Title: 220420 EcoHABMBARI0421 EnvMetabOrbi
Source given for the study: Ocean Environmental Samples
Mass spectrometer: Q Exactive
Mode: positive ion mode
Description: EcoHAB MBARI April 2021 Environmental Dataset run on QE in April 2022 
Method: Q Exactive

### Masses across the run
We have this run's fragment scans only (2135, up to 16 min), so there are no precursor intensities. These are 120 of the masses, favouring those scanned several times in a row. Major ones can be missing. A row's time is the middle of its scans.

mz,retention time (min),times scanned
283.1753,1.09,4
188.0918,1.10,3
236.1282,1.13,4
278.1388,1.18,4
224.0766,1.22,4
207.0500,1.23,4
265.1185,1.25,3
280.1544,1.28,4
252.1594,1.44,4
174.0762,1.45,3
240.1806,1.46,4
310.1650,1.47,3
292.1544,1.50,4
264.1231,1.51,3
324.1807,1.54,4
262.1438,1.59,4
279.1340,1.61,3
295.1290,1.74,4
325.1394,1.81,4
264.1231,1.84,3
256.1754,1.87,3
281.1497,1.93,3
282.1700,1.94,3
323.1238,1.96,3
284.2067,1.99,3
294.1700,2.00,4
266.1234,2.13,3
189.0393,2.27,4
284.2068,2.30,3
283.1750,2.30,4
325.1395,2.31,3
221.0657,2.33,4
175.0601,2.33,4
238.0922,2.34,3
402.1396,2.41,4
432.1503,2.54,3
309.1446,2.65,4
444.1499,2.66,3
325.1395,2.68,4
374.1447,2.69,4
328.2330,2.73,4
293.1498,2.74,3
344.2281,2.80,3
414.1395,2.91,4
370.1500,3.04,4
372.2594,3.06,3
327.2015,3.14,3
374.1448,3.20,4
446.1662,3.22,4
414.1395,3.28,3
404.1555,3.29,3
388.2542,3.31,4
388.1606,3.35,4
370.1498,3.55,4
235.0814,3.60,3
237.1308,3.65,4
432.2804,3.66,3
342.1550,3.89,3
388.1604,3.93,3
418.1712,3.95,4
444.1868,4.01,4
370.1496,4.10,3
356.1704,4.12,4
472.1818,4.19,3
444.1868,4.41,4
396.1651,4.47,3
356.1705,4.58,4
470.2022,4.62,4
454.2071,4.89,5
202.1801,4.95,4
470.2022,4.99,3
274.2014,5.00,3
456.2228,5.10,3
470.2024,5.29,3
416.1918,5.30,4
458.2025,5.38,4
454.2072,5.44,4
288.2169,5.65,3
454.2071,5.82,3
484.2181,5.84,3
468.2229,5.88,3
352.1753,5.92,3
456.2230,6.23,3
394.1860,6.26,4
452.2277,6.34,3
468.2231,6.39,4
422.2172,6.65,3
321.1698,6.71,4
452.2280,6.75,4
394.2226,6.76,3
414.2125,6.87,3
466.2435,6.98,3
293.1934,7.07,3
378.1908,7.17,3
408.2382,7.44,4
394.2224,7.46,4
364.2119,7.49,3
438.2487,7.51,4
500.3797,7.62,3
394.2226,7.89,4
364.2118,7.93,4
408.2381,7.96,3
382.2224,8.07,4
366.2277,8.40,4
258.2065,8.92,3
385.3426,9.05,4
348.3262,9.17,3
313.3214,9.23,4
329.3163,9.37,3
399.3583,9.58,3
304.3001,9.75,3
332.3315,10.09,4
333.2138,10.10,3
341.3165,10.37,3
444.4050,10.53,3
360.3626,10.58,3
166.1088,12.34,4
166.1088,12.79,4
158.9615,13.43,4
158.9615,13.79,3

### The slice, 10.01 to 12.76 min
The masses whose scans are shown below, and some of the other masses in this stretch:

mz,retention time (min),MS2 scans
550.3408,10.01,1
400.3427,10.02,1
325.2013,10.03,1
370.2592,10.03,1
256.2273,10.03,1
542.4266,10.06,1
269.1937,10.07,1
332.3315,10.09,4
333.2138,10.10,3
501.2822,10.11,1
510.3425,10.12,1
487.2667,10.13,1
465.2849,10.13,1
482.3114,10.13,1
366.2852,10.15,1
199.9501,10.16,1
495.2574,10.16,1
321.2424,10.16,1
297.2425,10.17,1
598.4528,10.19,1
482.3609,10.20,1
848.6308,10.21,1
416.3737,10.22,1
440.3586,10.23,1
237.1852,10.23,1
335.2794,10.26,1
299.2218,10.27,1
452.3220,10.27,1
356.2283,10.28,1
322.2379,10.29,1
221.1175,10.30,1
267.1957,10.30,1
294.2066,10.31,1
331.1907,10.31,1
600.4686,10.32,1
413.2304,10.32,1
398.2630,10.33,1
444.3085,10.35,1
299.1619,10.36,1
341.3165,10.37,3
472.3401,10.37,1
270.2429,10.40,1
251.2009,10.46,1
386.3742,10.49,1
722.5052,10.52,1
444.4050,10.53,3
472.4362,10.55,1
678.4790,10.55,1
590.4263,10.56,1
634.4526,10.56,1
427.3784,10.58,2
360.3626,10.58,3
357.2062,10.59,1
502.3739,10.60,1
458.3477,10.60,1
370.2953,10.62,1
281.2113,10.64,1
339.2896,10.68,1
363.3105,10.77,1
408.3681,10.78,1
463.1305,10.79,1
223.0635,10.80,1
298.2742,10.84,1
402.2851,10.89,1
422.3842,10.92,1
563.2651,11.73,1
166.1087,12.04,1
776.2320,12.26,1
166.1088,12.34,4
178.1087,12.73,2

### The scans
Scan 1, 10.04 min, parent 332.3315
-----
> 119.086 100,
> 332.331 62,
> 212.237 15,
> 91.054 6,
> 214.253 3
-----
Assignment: Composition C23H42N+; not identified further. Likely class: Benzene and substituted derivatives.
Fragment ions: m/z 332.331 C23H42N+ precursor; m/z 212.237 C14H30N+; m/z 119.086 C9H11+; m/z 91.054 C7H7+

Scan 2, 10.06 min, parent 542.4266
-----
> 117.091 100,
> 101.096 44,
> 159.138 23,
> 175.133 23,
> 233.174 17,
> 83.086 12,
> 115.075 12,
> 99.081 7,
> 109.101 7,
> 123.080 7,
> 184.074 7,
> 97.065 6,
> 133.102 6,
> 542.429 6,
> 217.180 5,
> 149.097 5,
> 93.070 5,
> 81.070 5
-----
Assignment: C27H60NO9+; most likely C27H56O9 as [M+NH4]+. No structure assigned. Likely class: Organooxygen compounds.
Fragment ions: m/z 542.429 C27H60NO9+ precursor; m/z 217.180 C12H25O3+; m/z 175.133 C9H19O3+; m/z 159.138 C9H19O2+; m/z 149.097 C10H13O+; m/z 133.102 C10H13+; m/z 123.080 C8H11O+; m/z 117.091 C6H13O2+; m/z 115.075 C6H11O2+; m/z 109.101 C8H13+; m/z 101.096 C6H13O+; m/z 99.081 C6H11O+; m/z 97.065 C6H9O+; m/z 93.070 C7H9+; m/z 83.086 C6H11+; m/z 81.070 C6H9+
Ranked candidates for C27H56O9 [M+NH4]+: CCCOC(C)COC(C)COC(C)COC(C)COC(C)COC(C)COC(C)COC(C)CO 17%; CC(O)COC(C)COC(C)COC(C)COC(C)COC(C)COC(C)COC(C)COC(C)C (in silico) 10%; none of these 73%

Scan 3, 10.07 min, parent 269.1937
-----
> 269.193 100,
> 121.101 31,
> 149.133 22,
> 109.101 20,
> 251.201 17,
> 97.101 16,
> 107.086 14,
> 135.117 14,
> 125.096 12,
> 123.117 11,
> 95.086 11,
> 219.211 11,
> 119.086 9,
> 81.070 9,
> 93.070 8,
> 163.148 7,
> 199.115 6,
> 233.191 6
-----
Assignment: Fragments with one fitting formula: 163.148 C12H19+, 149.133 C11H17+, 135.117 C10H15+, 125.096 C8H13O+, 123.117 C9H15+, 121.101 C9H13+, 109.101 C8H13+, 107.086 C8H11+, 97.101 C7H13+, 95.086 C7H11+, 93.070 C7H9+, 81.070 C6H9+. Candidate ion formulas, none certain: C16H29OS+ 0.26. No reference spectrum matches.

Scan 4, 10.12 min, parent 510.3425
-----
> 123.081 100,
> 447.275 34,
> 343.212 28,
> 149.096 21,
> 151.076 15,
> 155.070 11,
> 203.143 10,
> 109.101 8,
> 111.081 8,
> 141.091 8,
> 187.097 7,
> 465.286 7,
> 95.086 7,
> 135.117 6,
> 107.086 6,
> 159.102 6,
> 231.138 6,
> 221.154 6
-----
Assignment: C28H48NO7+; most likely C28H44O7 as [M+NH4]+. No structure assigned.
Fragment ions: m/z 465.286 C26H41O7+; m/z 447.275 C26H39O6+; m/z 343.212 C18H31O6+; m/z 231.138 C15H19O2+; m/z 221.154 C14H21O2+; m/z 203.143 C14H19O+; m/z 187.097 C9H15O4+; m/z 159.102 C8H15O3+; m/z 155.070 C8H11O3+; m/z 151.076 C9H11O2+; m/z 149.096 C10H13O+; m/z 141.091 C8H13O2+; m/z 135.117 C10H15+; m/z 123.081 C8H11O+; m/z 111.081 C7H11O+; m/z 109.101 C8H13+; m/z 107.086 C8H11+; m/z 95.086 C7H11+

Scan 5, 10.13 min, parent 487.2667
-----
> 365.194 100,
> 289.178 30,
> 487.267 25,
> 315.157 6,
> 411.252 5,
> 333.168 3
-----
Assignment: Best ion formula, uncertain: C26H40NaO7+.
Fragment ions: m/z 487.267 C26H40NaO7+ precursor; m/z 365.194 C18H30NaO6+; m/z 315.157 C17H24NaO4+; m/z 289.178 C16H26NaO3+

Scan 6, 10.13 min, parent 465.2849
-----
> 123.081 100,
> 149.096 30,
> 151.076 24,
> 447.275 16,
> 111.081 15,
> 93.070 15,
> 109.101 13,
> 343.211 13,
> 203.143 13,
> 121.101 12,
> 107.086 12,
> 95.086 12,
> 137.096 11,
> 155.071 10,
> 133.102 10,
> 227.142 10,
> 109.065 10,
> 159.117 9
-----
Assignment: Composition C26H41O7+; not identified further.
Fragment ions: m/z 447.275 C26H39O6+; m/z 343.211 C18H31O6+; m/z 227.142 C16H19O+; m/z 203.143 C14H19O+; m/z 159.117 C12H15+; m/z 155.071 C8H11O3+; m/z 151.076 C9H11O2+; m/z 149.096 C10H13O+; m/z 137.096 C9H13O+; m/z 133.102 C10H13+; m/z 123.081 C8H11O+; m/z 121.101 C9H13+; m/z 111.081 C7H11O+; m/z 109.101 C8H13+; m/z 109.065 C7H9O+; m/z 107.086 C8H11+; m/z 95.086 C7H11+; m/z 93.070 C7H9+

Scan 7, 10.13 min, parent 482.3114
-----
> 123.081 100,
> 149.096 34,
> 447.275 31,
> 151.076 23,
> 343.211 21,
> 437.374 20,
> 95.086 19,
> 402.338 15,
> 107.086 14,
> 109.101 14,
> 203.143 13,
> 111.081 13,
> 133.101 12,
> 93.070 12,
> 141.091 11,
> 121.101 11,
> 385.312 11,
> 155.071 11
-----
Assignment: Composition C26H44NO7+; not identified further. This ion alone may not settle the call.
Fragment ions: m/z 447.275 C26H39O6+; m/z 343.211 C18H31O6+; m/z 203.143 C14H19O+; m/z 155.071 C8H11O3+; m/z 151.076 C9H11O2+; m/z 149.096 C10H13O+; m/z 141.091 C8H13O2+; m/z 133.101 C10H13+; m/z 123.081 C8H11O+; m/z 121.101 C9H13+; m/z 111.081 C7H11O+; m/z 109.101 C8H13+; m/z 107.086 C8H11+; m/z 95.086 C7H11+; m/z 93.070 C7H9+

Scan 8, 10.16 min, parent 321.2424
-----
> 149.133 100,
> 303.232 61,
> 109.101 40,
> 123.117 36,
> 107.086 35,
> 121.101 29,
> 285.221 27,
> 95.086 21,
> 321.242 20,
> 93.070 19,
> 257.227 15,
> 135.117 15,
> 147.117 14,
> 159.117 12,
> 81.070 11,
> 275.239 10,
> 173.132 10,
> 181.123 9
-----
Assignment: C20H33O3+; most likely C20H32O3 as [M+H]+. No structure assigned. Likely class: Prenol lipids.
Fragment ions: m/z 321.242 C20H33O3+ precursor; m/z 303.232 C20H31O2+; m/z 285.221 C20H29O+; m/z 257.227 C19H29+; m/z 181.123 C11H17O2+; m/z 173.132 C13H17+; m/z 159.117 C12H15+; m/z 149.133 C11H17+; m/z 147.117 C11H15+; m/z 135.117 C10H15+; m/z 123.117 C9H15+; m/z 121.101 C9H13+; m/z 109.101 C8H13+; m/z 107.086 C8H11+; m/z 95.086 C7H11+; m/z 93.070 C7H9+; m/z 81.070 C6H9+

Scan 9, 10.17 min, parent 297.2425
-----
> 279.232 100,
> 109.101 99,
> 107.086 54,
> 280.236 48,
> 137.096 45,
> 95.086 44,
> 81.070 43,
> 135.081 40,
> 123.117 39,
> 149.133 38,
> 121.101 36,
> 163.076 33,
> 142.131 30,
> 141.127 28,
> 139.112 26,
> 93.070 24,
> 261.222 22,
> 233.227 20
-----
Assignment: Composition C18H33O3+; not identified further.
Fragment ions: m/z 279.232 C18H31O2+; m/z 261.222 C18H29O+; m/z 233.227 C17H29+; m/z 149.133 C11H17+; m/z 141.127 C9H17O+; m/z 139.112 C9H15O+; m/z 137.096 C9H13O+; m/z 135.081 C9H11O+; m/z 123.117 C9H15+; m/z 121.101 C9H13+; m/z 109.101 C8H13+; m/z 107.086 C8H11+; m/z 95.086 C7H11+; m/z 93.070 C7H9+; m/z 81.070 C6H9+

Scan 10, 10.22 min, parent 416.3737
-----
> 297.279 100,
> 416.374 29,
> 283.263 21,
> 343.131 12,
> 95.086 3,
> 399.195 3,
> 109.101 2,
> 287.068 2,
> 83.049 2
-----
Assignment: Composition C24H50NO4+; not identified further.
Fragment ions: m/z 416.374 C24H50NO4+ precursor; m/z 297.279 C19H37O2+; m/z 283.263 C18H35O2+

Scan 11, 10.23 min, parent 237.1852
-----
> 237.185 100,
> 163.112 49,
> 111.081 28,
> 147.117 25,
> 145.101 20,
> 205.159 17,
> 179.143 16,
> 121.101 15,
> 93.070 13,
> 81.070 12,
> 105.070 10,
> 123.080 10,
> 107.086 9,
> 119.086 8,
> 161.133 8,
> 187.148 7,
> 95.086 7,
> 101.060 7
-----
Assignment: C15H25O2+; most likely C15H24O2 as [M+H]+. No structure assigned.
Fragment ions: m/z 237.185 C15H25O2+ precursor; m/z 205.159 C14H21O+; m/z 187.148 C14H19+; m/z 179.143 C12H19O+; m/z 163.112 C11H15O+; m/z 161.133 C12H17+; m/z 147.117 C11H15+; m/z 123.080 C8H11O+; m/z 121.101 C9H13+; m/z 119.086 C9H11+; m/z 111.081 C7H11O+; m/z 107.086 C8H11+; m/z 105.070 C8H9+; m/z 101.060 C5H9O2+; m/z 95.086 C7H11+; m/z 93.070 C7H9+; m/z 81.070 C6H9+

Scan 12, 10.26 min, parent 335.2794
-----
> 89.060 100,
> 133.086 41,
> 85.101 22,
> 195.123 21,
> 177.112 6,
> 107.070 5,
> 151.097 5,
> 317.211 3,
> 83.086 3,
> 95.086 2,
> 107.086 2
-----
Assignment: C18H39O5+; most likely C18H38O5 as [M+H]+. No structure assigned. Likely class: Organooxygen compounds.
Fragment ions: m/z 195.123 C8H19O5+; m/z 151.097 C6H15O4+; m/z 107.070 C4H11O3+; m/z 85.101 C6H13+

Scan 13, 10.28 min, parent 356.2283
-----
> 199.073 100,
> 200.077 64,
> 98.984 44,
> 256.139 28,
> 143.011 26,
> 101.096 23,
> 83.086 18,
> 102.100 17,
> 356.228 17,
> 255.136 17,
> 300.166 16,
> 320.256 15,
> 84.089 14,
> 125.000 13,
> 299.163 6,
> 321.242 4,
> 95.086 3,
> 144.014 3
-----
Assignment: C16H36O6P+; most likely C16H35O6P as [M+H]+. No structure assigned. Likely class: Organic phosphoric acids and derivatives. What was isolated is the M+1 isotope of that ion.

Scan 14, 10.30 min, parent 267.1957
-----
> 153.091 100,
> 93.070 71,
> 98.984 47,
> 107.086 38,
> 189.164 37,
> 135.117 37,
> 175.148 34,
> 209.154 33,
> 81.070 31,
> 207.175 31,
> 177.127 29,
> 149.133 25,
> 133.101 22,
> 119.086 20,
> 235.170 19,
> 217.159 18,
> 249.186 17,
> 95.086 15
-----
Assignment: Composition C16H27O3+; not identified further.
Fragment ions: m/z 249.186 C16H25O2+; m/z 235.170 C15H23O2+; m/z 217.159 C15H21O+; m/z 209.154 C13H21O2+; m/z 207.175 C14H23O+; m/z 189.164 C14H21+; m/z 177.127 C12H17O+; m/z 175.148 C13H19+; m/z 153.091 C9H13O2+; m/z 149.133 C11H17+; m/z 135.117 C10H15+; m/z 133.101 C10H13+; m/z 119.086 C9H11+; m/z 107.086 C8H11+; m/z 95.086 C7H11+; m/z 93.070 C7H9+; m/z 81.070 C6H9+

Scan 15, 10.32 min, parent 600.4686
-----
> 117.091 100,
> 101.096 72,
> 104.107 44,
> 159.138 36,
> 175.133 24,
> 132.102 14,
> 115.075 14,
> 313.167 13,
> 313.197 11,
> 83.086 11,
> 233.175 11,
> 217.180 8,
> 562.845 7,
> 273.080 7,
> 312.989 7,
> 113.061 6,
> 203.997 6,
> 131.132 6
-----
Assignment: Composition C30H66NO10+; not identified further. Likely class: Organooxygen compounds.
Fragment ions: m/z 233.175 C12H25O4+; m/z 217.180 C12H25O3+; m/z 175.133 C9H19O3+; m/z 159.138 C9H19O2+; m/z 117.091 C6H13O2+; m/z 115.075 C6H11O2+; m/z 113.061 C6H9O2+; m/z 101.096 C6H13O+; m/z 83.086 C6H11+

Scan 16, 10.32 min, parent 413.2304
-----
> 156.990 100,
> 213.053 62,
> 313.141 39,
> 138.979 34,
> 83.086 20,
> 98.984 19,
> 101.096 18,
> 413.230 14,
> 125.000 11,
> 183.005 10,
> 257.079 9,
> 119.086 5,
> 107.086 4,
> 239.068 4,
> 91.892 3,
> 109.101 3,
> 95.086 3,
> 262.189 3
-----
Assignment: C18H38O8P+; most likely C18H37O8P as [M+H]+. No structure assigned.
Fragment ions: m/z 413.230 C18H38O8P+ precursor; m/z 313.141 C12H26O7P+; m/z 257.079 C8H18O7P+; m/z 213.053 C6H14O6P+; m/z 183.005 C4H8O6P+; m/z 156.990 C2H6O6P+; m/z 138.979 C2H4O5P+; m/z 125.000 C2H6O4P+; m/z 119.086 C9H11+; m/z 107.086 C8H11+; m/z 101.096 C6H13O+; m/z 98.984 H4O4P+; m/z 83.086 C6H11+
Ranked candidates for C18H37O8P [M+H]+: CCCCOCCOP(=O)(OCCOCCCC)OCC(=O)OCCCC (in silico) 17%; none of these 83%

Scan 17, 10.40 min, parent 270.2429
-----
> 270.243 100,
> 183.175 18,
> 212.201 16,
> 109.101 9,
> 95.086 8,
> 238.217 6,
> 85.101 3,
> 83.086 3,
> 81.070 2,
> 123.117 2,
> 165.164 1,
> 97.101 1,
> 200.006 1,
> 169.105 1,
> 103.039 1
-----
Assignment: Composition C16H32NO2+; not identified further.
Fragment ions: m/z 270.243 C16H32NO2+ precursor; m/z 238.217 C15H28NO+; m/z 212.201 C13H26NO+; m/z 183.175 C12H23O+; m/z 165.164 C12H21+; m/z 123.117 C9H15+; m/z 109.101 C8H13+; m/z 97.101 C7H13+; m/z 95.086 C7H11+; m/z 85.101 C6H13+; m/z 83.086 C6H11+; m/z 81.070 C6H9+

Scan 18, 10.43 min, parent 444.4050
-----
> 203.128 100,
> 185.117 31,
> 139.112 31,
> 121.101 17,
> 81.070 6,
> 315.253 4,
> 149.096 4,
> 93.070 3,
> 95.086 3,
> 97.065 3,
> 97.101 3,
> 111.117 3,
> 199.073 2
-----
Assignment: C26H54NO4+; most likely C26H50O4 as [M+NH4]+. No structure assigned. Likely class: Fatty Acyls.
Fragment ions: m/z 203.128 C10H19O4+; m/z 185.117 C10H17O3+; m/z 139.112 C9H15O+; m/z 121.101 C9H13+; m/z 81.070 C6H9+
Ranked candidates for C26H50O4 [M+NH4]+: Dioctyl sebacate, CCCCCCCCOC(=O)CCCCCCCCC(=O)OCCCCCCCC 27%; dioctan-3-yl decanedioate, CCCCCC(CC)OC(=O)CCCCCCCCC(=O)OC(CC)CCCCC 6%; 10-O-octan-3-yl 1-O-octyl decanedioate, CCCCCCCCOC(=O)CCCCCCCCC(=O)OC(CC)CCCCC 5%; bis (2ethylhexyl) sebacate, CCCCC(CC)COC(=O)CCCCCCCCC(=O)OCC(CC)CCCC 5%; dioctan-2-yl decanedioate, CCCCCCC(C)OC(=O)CCCCCCCCC(=O)OC(C)CCCCCC 4%; none of these 53%

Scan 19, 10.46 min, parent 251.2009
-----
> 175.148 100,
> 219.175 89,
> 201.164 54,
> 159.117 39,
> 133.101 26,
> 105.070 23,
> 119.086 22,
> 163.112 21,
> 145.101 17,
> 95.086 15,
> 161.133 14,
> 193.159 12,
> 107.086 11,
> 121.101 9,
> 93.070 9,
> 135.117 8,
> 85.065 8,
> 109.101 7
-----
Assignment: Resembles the [M+H-H2O]+ spectrum of 5-hydroxyculmorin (CC1(C)C(O)CCC2(C)C3C(O)CC2(C)C(O)C31, m/z 237.1849); the precursor differs by +CH2. That gives C16H27O2+. Likely change: one more CH2 (methylated form or homolog). Treat the relationship as a lead only.
Fragment ions: m/z 219.175 C15H23O+; m/z 201.164 C15H21+; m/z 193.159 C13H21O+; m/z 175.148 C13H19+; m/z 163.112 C11H15O+; m/z 161.133 C12H17+; m/z 135.117 C10H15+; m/z 133.101 C10H13+; m/z 121.101 C9H13+; m/z 119.086 C9H11+; m/z 109.101 C8H13+; m/z 107.086 C8H11+; m/z 105.070 C8H9+; m/z 95.086 C7H11+; m/z 93.070 C7H9+; m/z 85.065 C5H9O+

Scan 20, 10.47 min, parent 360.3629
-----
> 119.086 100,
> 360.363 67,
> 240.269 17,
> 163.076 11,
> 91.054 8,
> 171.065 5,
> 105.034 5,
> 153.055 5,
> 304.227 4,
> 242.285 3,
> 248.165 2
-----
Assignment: Tentatively (4-ethylphenyl)methyl-dimethyl-tetradecylazanium, CCCCCCCCCCCCCC[N+](C)(C)Cc1ccc(CC)cc1 or a related isomer (C25H46N, [M]+). Likely class: Benzene and substituted derivatives.
Fragment ions: m/z 360.363 C25H46N+ precursor; m/z 240.269 C16H34N+; m/z 119.086 C9H11+; m/z 91.054 C7H7+

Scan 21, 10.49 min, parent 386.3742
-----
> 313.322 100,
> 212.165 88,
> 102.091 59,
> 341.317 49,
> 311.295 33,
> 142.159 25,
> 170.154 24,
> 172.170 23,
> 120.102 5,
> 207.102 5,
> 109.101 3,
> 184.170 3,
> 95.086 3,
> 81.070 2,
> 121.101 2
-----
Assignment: Precursor loses C2H7N to 341.317. Candidate ion formulas, none certain: C22H48N3O2+ 0.59. Top candidate: [M+H]+ of C22H47N3O2. Assuming C22H48N3O2+: peaks explained: 341.317 C20H41N2O2+, 313.322 C19H41N2O+, 311.295 C20H39O2+, 212.165 C12H22NO2+, 172.170 C10H22NO+, 170.154 C10H20NO+, 142.159 C9H20N+, 120.102 C5H14NO2+, 102.091 C5H12NO+. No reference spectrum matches.

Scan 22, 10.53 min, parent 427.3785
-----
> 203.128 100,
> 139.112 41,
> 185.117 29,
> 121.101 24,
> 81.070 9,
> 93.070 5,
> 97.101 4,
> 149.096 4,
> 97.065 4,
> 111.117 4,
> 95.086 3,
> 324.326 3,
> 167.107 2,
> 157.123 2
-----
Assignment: Elutes with scan 18, and the two masses fit one molecule, C26H50O4, as [M+NH4]+ there and [M+H]+ here. So this ion is probably C26H51O4+.
Fragment ions: m/z 203.128 C10H19O4+; m/z 185.117 C10H17O3+; m/z 149.096 C10H13O+; m/z 139.112 C9H15O+; m/z 121.101 C9H13+; m/z 97.101 C7H13+; m/z 93.070 C7H9+; m/z 81.070 C6H9+
Ranked candidates for C26H50O4 [M+H]+: bis (2ethylhexyl) sebacate, CCCCC(CC)COC(=O)CCCCCCCCC(=O)OCC(CC)CCCC 23%; Dioctyl sebacate, CCCCCCCCOC(=O)CCCCCCCCC(=O)OCCCCCCCC 9%; 10-O-(2-ethylhexyl) 1-O-octyl decanedioate, CCCCCCCCOC(=O)CCCCCCCCC(=O)OCC(CC)CCCC 5%; bis(6-methylheptyl) decanedioate, CC(C)CCCCCOC(=O)CCCCCCCCC(=O)OCCCCCC(C)C 4%; none of these 59%

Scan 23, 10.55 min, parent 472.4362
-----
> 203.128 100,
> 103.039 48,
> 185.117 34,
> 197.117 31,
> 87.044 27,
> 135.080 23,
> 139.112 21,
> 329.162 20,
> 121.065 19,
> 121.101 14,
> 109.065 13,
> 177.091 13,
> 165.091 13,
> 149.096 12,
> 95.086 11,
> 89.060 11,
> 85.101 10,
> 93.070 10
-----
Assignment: C28H58NO4+; most likely C28H54O4 as [M+NH4]+. No structure assigned. Likely class: Fatty Acyls.
Fragment ions: m/z 203.128 C10H19O4+; m/z 197.117 C11H17O3+; m/z 185.117 C10H17O3+; m/z 165.091 C10H13O2+; m/z 149.096 C10H13O+; m/z 139.112 C9H15O+; m/z 135.080 C9H11O+; m/z 121.101 C9H13+; m/z 121.065 C8H9O+; m/z 109.065 C7H9O+; m/z 103.039 C4H7O3+; m/z 95.086 C7H11+; m/z 93.070 C7H9+; m/z 87.044 C4H7O2+; m/z 85.101 C6H13+

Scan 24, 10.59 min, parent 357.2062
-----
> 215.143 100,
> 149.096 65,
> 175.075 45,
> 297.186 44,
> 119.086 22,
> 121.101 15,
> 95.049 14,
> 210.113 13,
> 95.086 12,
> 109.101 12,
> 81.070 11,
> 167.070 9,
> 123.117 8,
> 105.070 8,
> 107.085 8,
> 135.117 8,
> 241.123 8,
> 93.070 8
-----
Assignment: Composition C22H29O4+; not identified further. Likely class: Prenol lipids.
Fragment ions: m/z 297.186 C20H25O2+; m/z 241.123 C16H17O2+; m/z 215.143 C15H19O+; m/z 175.075 C11H11O2+; m/z 167.070 C9H11O3+; m/z 149.096 C10H13O+; m/z 135.117 C10H15+; m/z 123.117 C9H15+; m/z 121.101 C9H13+; m/z 119.086 C9H11+; m/z 109.101 C8H13+; m/z 107.085 C8H11+; m/z 105.070 C8H9+; m/z 95.086 C7H11+; m/z 95.049 C6H7O+; m/z 93.070 C7H9+; m/z 81.070 C6H9+

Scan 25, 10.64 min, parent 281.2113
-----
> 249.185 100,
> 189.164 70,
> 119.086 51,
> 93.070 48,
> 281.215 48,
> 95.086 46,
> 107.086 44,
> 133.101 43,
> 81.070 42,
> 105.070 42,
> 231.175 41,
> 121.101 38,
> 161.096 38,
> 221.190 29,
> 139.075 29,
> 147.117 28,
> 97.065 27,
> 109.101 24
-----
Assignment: Composition C17H29O3+; not identified further.
Fragment ions: m/z 249.185 C16H25O2+; m/z 231.175 C16H23O+; m/z 221.190 C15H25O+; m/z 189.164 C14H21+; m/z 147.117 C11H15+; m/z 139.075 C8H11O2+; m/z 133.101 C10H13+; m/z 121.101 C9H13+; m/z 119.086 C9H11+; m/z 109.101 C8H13+; m/z 107.086 C8H11+; m/z 105.070 C8H9+; m/z 97.065 C6H9O+; m/z 95.086 C7H11+; m/z 93.070 C7H9+; m/z 81.070 C6H9+

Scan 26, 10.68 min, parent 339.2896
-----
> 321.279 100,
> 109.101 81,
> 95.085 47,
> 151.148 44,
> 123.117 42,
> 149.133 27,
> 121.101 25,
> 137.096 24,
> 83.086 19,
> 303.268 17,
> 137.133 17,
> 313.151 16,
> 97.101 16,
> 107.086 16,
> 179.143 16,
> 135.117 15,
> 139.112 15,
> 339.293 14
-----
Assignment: Composition C21H39O3+; not identified further.
Fragment ions: m/z 339.293 C21H39O3+ precursor; m/z 321.279 C21H37O2+; m/z 303.268 C21H35O+; m/z 179.143 C12H19O+; m/z 151.148 C11H19+; m/z 149.133 C11H17+; m/z 139.112 C9H15O+; m/z 137.133 C10H17+; m/z 137.096 C9H13O+; m/z 135.117 C10H15+; m/z 123.117 C9H15+; m/z 121.101 C9H13+; m/z 109.101 C8H13+; m/z 107.086 C8H11+; m/z 97.101 C7H13+; m/z 95.085 C7H11+; m/z 83.086 C6H11+

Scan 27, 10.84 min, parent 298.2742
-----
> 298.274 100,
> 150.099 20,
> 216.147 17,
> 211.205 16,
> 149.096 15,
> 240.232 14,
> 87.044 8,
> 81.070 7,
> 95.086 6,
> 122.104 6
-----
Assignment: Composition C18H36NO2+; not identified further.
Fragment ions: m/z 298.274 C18H36NO2+ precursor; m/z 240.232 C15H30NO+; m/z 211.205 C14H27O+; m/z 149.096 C10H13O+; m/z 95.086 C7H11+; m/z 87.044 C4H7O2+; m/z 81.070 C6H9+

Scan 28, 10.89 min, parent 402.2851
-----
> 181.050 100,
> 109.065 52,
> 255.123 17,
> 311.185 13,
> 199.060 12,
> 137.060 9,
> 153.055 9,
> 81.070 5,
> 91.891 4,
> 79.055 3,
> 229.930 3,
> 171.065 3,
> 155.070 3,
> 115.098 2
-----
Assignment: C21H40NO6+; most likely C21H36O6 as [M+NH4]+. No structure assigned.
Fragment ions: m/z 199.060 C9H11O5+; m/z 181.050 C9H9O4+; m/z 153.055 C8H9O3+; m/z 137.060 C8H9O2+; m/z 109.065 C7H9O+; m/z 81.070 C6H9+
Ranked candidates for C21H36O6 [M+NH4]+: tributyl cyclohexane-1,2,4-tricarboxylate, CCCCOC(=O)C1CCC(C(=O)OCCCC)C(C(=O)OCCCC)C1 22%; tributyl cyclohexane-1,2,3-tricarboxylate, CCCCOC(=O)C1CCCC(C(=O)OCCCC)C1C(=O)OCCCC 13%; tributyl cyclohexane-1,3,5-tricarboxylate, CCCCOC(=O)C1CC(C(=O)OCCCC)CC(C(=O)OCCCC)C1 11%; tris(2-methylpropyl) cyclohexane-1,2,3-tricarboxylate, CC(C)COC(=O)C1CCCC(C(=O)OCC(C)C)C1C(=O)OCC(C)C 9%; tris(2-methylpropyl) cyclohexane-1,3,5-tricarboxylate, CC(C)COC(=O)C1CC(C(=O)OCC(C)C)CC(C(=O)OCC(C)C)C1 7%; none of these 38%

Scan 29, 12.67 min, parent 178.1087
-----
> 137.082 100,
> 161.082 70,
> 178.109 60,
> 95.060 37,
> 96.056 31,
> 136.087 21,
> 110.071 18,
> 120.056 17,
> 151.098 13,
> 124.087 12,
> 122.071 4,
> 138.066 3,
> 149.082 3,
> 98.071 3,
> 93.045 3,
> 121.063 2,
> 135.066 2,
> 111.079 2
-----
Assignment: Composition C8H12N5+; not identified further.
Fragment ions: m/z 178.109 C8H12N5+ precursor; m/z 161.082 C8H9N4+; m/z 151.098 C7H11N4+; m/z 137.082 C6H9N4+; m/z 136.087 C7H10N3+; m/z 124.087 C6H10N3+; m/z 122.071 C6H8N3+; m/z 120.056 C6H6N3+; m/z 110.071 C5H8N3+; m/z 96.056 C4H6N3+; m/z 95.060 C5H7N2+

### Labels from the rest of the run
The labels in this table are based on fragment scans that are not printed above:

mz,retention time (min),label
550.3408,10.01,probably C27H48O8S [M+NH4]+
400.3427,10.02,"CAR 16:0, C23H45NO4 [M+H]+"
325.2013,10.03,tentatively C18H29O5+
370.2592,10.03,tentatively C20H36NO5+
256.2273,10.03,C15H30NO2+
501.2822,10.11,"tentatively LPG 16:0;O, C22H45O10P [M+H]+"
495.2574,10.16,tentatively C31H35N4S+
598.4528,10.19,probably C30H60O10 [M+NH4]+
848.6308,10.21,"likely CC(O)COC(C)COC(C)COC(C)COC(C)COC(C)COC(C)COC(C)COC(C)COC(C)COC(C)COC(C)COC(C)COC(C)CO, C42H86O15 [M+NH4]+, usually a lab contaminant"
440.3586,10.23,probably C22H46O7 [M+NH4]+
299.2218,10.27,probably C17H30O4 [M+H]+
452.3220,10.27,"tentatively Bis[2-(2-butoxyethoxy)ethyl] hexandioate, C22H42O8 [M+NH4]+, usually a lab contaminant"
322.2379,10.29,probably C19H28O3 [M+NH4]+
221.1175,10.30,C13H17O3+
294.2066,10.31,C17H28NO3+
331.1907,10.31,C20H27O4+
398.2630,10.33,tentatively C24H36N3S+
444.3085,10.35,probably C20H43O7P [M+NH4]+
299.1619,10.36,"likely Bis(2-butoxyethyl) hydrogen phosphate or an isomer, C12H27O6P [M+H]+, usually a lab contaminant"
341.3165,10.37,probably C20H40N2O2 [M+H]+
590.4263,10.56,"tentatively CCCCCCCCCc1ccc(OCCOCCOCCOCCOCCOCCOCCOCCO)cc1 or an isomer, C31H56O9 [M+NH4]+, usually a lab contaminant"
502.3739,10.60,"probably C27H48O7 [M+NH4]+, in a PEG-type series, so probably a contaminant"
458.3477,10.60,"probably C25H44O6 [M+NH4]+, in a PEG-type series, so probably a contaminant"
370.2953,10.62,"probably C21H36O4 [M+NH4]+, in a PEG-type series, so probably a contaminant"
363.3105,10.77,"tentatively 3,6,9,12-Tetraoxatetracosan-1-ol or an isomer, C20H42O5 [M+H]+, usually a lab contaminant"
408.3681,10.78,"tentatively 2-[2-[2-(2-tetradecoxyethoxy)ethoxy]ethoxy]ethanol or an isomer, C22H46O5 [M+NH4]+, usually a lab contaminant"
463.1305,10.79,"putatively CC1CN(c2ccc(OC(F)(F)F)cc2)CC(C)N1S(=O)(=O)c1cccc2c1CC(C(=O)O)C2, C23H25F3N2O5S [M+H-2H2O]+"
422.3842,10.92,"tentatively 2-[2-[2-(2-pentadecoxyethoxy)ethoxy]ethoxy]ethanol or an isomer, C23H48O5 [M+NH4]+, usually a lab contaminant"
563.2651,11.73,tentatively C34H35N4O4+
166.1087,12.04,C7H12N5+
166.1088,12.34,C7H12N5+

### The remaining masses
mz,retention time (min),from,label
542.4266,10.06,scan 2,probably C27H56O9 [M+NH4]+
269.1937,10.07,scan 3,unknown
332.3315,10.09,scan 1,C23H42N+
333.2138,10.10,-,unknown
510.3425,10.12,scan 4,probably C28H44O7 [M+NH4]+
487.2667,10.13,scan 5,tentatively C26H40NaO7+
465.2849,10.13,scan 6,C26H41O7+
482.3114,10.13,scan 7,probably C26H44NO7+
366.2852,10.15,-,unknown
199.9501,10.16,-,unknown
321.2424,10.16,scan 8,probably C20H32O3 [M+H]+
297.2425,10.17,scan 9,C18H33O3+
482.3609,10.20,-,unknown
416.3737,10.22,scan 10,C24H50NO4+
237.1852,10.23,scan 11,probably C15H24O2 [M+H]+
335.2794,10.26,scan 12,probably C18H38O5 [M+H]+
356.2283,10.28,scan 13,perhaps an isotope peak of C16H36O6P+
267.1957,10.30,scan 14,C16H27O3+
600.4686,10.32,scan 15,C30H66NO10+
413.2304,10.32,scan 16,probably C18H37O8P [M+H]+
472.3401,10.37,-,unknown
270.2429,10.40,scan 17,C16H32NO2+
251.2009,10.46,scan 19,C16H27O2+
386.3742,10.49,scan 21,unknown
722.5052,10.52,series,"probably an ethoxylated polymer, in a series with steps of C2H4O"
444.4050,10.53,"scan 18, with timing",probably [M+NH4]+ of the molecule that gives 427.3784 (C26H50O4)
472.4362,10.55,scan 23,probably C28H54O4 [M+NH4]+
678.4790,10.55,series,"probably an ethoxylated polymer, in a series with steps of C2H4O"
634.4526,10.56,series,"probably an ethoxylated polymer, in a series with steps of C2H4O"
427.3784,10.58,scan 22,probably C26H50O4 [M+H]+
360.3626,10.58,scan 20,"tentatively (4-ethylphenyl)methyl-dimethyl-tetradecylazanium or an isomer, C25H46N [M]+, usually a lab contaminant"
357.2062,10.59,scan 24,C22H29O4+
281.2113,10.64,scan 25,C17H29O3+
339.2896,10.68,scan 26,C21H39O3+
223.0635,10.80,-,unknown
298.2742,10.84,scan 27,C18H36NO2+
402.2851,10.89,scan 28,probably C21H36O6 [M+NH4]+
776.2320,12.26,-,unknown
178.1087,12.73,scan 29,C8H12N5+

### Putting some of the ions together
- At 10.58 min, 2 masses probably come from one molecule, C26H50O4: 427.3784 [M+H]+ and 444.4050 [M+NH4]+.